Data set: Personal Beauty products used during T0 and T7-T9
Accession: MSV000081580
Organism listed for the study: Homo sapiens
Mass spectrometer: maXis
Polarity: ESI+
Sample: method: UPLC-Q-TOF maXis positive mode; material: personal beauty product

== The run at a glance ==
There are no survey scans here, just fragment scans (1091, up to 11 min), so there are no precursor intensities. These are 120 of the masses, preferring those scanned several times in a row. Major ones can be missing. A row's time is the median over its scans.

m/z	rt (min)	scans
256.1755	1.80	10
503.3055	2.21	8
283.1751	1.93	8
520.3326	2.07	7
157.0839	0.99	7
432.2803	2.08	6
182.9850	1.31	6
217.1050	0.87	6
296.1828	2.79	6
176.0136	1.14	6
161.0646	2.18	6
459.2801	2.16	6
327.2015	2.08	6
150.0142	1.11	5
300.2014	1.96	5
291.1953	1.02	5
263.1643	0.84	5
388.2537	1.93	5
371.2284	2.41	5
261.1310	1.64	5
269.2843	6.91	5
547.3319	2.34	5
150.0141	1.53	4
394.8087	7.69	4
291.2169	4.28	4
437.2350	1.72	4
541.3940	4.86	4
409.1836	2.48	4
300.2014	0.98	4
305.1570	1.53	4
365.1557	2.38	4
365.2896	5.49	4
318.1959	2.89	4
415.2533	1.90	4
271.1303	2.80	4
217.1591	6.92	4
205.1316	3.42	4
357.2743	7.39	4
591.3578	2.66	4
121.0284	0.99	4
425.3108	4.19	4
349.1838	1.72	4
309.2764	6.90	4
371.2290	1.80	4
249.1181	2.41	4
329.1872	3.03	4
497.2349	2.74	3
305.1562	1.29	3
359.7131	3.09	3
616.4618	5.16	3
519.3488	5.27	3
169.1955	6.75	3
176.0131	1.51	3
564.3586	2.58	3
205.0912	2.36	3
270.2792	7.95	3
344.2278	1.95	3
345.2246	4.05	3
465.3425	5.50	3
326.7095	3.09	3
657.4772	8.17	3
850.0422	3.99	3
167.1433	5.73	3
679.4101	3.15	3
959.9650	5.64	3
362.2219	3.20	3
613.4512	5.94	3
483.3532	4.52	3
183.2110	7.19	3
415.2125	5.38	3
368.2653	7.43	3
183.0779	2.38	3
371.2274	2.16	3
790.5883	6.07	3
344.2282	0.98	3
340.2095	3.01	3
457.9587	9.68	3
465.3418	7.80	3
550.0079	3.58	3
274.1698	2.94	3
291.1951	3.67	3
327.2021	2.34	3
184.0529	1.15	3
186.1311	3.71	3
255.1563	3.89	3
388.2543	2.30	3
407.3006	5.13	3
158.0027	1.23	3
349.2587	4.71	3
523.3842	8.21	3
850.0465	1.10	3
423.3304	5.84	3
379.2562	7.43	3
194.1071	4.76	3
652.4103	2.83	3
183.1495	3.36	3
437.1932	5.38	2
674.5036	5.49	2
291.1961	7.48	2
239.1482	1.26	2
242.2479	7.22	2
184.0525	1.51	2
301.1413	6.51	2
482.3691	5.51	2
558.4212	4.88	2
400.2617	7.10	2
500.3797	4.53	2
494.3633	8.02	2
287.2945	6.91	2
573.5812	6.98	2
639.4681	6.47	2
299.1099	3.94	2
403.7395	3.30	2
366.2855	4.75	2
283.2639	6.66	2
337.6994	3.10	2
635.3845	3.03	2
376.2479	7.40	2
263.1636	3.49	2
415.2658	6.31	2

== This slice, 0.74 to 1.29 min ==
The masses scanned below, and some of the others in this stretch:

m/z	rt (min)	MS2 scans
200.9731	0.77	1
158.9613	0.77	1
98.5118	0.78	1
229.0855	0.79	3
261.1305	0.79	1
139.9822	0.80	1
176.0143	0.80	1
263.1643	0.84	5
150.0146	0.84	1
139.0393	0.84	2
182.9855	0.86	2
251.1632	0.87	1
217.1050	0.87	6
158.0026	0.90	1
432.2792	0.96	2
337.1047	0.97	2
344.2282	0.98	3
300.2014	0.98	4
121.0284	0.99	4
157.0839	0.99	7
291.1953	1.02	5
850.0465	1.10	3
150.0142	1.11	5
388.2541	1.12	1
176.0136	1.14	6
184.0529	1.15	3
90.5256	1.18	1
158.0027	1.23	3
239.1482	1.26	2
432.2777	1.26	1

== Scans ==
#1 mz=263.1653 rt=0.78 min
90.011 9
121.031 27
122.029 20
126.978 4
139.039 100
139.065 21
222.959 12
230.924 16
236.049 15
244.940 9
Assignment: Tentative composition C16H23O3+. A better scan would help confirm this.

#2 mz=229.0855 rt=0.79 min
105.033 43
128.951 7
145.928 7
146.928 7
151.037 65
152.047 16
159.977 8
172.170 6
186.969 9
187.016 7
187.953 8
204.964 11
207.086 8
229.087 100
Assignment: Composition C14H13O3+; not identified further.

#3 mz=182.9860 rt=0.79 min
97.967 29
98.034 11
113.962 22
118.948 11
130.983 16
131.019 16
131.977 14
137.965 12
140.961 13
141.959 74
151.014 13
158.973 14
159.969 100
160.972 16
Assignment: Reads as inorganic or metal-containing ion. Estimated probability 0.80.

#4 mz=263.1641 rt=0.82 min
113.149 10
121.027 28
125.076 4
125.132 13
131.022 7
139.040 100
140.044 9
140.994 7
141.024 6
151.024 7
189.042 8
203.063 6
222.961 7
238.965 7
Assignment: Ion C16H23O3+, likely [M+H]+ of C16H22O3; structure open. A better scan would help confirm this. Estimated probability 0.78.
Possible structures for C16H22O3 [M+H]+ (probability): [(E)-non-5-enyl] 4-hydroxybenzoate, CCCC=CCCCCOC(=O)c1ccc(O)cc1, p=0.27; [(E)-non-7-enyl] 4-hydroxybenzoate, CC=CCCCCCCOC(=O)c1ccc(O)cc1, p=0.16; Homosalate, CC1CC(OC(=O)c2ccccc2O)CC(C)(C)C1, p=0.03; none of these, p=0.54
Peaks: 121.027: C7H5O2+; 125.132: C9H17+; 139.040: C7H7O3+

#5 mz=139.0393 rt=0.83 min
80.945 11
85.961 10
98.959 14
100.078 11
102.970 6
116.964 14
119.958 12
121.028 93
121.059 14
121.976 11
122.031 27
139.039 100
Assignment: Ion C7H7O3+, likely [M+H]+ of C7H6O3; structure open.

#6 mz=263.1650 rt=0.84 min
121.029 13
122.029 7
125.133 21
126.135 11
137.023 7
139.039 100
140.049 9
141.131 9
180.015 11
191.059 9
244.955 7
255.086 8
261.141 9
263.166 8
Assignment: Tentative composition C16H23O3+. Estimated probability 0.69.
Peaks: 121.029: C7H5O2+; 125.133: C9H17+; 137.023: C7H5O3+; 139.039: C7H7O3+; 263.166: C16H23O3+ precursor

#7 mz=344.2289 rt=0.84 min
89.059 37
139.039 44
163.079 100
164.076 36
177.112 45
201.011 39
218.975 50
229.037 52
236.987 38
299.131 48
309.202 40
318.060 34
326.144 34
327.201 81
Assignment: Neutral losses: NH3 to 327.201. Low-mass fragments fit 89.059 C4H9O2+. Formula: undetermined. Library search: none.

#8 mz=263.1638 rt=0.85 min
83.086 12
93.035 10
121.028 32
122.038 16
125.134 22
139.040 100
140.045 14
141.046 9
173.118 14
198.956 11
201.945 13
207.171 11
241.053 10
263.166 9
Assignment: Ion C16H23O3+, likely [M+H]+ of C16H22O3; structure open. Estimated probability 0.83.
Possible structures for C16H22O3 [M+H]+ (probability): [(E)-non-5-enyl] 4-hydroxybenzoate, CCCC=CCCCCOC(=O)c1ccc(O)cc1, p=0.38; [(E)-non-7-enyl] 4-hydroxybenzoate, CC=CCCCCCCOC(=O)c1ccc(O)cc1, p=0.22; Homosalate, CC1CC(OC(=O)c2ccccc2O)CC(C)(C)C1, p=0.04; none of these, p=0.36
Peaks: 83.086: C6H11+; 93.035: C6H5O+; 121.028: C7H5O2+; 125.134: C9H17+; 139.040: C7H7O3+; 173.118: C9H17O3+; 263.166: C16H23O3+ precursor

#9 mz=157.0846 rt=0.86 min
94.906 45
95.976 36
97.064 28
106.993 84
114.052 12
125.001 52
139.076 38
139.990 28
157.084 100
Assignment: Tentative composition C6H14NaO3+. This ion alone may not settle the call. Much of the strong signal is not assigned to this ion.

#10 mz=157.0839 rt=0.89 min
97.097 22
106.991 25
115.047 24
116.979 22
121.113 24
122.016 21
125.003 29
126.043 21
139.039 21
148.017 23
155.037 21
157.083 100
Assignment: Tentative composition C6H14NaO3+. This ion alone may not settle the call. Much of the strong signal is not assigned to this ion.

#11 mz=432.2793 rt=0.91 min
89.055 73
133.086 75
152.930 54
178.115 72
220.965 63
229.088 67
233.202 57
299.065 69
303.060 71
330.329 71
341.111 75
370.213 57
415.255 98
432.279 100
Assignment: Tentative composition C18H42NO10+. The call may need more than this one scan. Much of the strong signal is not assigned to this ion.

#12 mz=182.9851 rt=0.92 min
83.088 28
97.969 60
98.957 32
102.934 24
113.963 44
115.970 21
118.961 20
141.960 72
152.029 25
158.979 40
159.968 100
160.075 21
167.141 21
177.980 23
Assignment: Reads as inorganic or metal-containing ion. A better scan would help confirm this. Estimated probability 0.78.

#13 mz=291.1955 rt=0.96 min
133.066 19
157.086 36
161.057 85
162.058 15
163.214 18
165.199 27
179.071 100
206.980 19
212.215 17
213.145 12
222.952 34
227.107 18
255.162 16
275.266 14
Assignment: Tentatively Octinoxate, CCCCC(CC)COC(=O)C=Cc1ccc(OC)cc1 or a related isomer (C18H26O3, [M+H]+). Much of the strong signal is not assigned to this ion.

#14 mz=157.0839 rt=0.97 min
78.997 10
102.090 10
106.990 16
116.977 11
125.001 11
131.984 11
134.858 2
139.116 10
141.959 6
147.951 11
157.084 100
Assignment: Tentative composition C6H14NaO3+. This ion alone may not settle the call.

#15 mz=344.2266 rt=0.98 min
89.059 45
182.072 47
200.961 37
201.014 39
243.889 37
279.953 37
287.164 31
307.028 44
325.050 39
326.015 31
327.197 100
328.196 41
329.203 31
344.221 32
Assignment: Tentative composition C14H34NO8+. The call may need more than this one scan. Much of the strong signal is not assigned to this ion.

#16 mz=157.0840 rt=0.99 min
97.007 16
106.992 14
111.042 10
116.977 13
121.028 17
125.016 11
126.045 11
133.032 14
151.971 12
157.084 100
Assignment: Tentative composition C6H14NaO3+. This ion alone may not settle the call.

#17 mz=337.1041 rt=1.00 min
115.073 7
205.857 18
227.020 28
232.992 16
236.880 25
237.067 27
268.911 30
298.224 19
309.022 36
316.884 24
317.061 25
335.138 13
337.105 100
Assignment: Tentative composition C18H18NaO5+. This ion alone may not settle the call. Much of the strong signal is not assigned to this ion.

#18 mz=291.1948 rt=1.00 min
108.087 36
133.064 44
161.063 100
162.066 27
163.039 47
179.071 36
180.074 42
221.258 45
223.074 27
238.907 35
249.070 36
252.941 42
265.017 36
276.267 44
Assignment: Composition C18H27O3+; not identified further. Much of the strong signal is not assigned to this ion.

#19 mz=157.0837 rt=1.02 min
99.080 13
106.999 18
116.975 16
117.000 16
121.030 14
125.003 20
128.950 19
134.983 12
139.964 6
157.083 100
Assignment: Tentative composition C6H14NaO3+. This ion alone may not settle the call.

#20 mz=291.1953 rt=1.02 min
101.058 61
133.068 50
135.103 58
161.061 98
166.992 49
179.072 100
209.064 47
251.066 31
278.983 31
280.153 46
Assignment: Composition C18H27O3+; not identified further. Much of the strong signal is not assigned to this ion.

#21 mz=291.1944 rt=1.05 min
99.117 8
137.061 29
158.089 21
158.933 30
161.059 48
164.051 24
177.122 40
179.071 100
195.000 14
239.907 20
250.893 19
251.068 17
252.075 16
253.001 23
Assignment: Tentatively Octinoxate, CCCCC(CC)COC(=O)C=Cc1ccc(OC)cc1 or a related isomer (C18H26O3, [M+H]+). Much of the strong signal is not assigned to this ion.

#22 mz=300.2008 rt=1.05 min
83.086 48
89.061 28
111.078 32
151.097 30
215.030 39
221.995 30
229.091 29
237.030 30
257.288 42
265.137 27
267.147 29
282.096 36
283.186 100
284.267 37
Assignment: Low-mass fragments fit 89.061 C4H9O2+, 83.086 C6H11+. Formula: undetermined. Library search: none.

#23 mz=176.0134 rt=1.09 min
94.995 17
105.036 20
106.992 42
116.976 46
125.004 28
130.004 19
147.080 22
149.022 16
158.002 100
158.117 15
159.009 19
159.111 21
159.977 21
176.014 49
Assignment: Neutral losses: H2O to 158.002. Ranked ion formulas (unconfirmed): C4H6N3O3S+ 0.21. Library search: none.

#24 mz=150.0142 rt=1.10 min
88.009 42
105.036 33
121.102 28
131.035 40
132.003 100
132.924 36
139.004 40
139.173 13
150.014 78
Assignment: Neutral losses: H2O to 132.003. Formula: undetermined. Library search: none.

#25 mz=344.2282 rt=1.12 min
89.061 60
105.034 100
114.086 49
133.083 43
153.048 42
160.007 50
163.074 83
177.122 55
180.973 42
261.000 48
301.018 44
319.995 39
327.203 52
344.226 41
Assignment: Tentative composition C14H34NO8+. The call may need more than this one scan. Much of the strong signal is not assigned to this ion.

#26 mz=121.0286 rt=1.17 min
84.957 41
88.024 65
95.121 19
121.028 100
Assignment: Tentative composition C7H5O2+. This ion alone may not settle the call. Much of the strong signal is not assigned to this ion.

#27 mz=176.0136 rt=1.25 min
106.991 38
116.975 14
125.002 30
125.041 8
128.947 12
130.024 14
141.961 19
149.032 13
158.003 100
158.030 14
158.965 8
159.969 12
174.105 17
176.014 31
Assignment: Neutral losses: H2O to 158.003. Ranked ion formulas (unconfirmed): C4H6N3O3S+ 0.09. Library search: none.

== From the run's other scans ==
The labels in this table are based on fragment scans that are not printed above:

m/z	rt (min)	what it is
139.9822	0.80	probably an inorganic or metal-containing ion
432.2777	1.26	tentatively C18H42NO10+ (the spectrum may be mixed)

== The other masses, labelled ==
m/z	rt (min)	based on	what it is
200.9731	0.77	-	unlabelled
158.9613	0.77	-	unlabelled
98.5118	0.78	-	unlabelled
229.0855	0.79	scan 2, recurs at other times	probably C14H13O3+ (perhaps background, or a peak's tail)
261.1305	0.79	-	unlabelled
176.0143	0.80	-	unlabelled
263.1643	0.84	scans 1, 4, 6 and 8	probably C16H22O3 [M+H]+
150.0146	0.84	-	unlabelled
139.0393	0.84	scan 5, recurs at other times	probably C7H6O3 [M+H]+ (perhaps background, or a peak's tail)
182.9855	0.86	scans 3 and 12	probably an inorganic or metal-containing ion
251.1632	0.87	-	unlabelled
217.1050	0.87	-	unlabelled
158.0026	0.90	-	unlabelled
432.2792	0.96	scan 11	tentatively C18H42NO10+ (the spectrum may be mixed)
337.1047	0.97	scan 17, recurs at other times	tentatively C18H18NaO5+ (the spectrum may be mixed) (perhaps background, or a peak's tail)
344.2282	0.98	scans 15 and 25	tentatively C14H34NO8+ (the spectrum may be mixed)
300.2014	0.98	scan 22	unlabelled
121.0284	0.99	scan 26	tentatively C7H5O2+ (the spectrum may be mixed)
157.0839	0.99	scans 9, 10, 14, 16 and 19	tentatively C6H14NaO3+ (the spectrum may be mixed)
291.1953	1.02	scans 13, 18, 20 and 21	tentatively Octinoxate or an isomer, C18H26O3 [M+H]+ (the spectrum may be mixed), usually a lab contaminant
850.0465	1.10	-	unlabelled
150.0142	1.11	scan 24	unlabelled
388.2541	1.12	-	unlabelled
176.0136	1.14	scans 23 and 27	unlabelled
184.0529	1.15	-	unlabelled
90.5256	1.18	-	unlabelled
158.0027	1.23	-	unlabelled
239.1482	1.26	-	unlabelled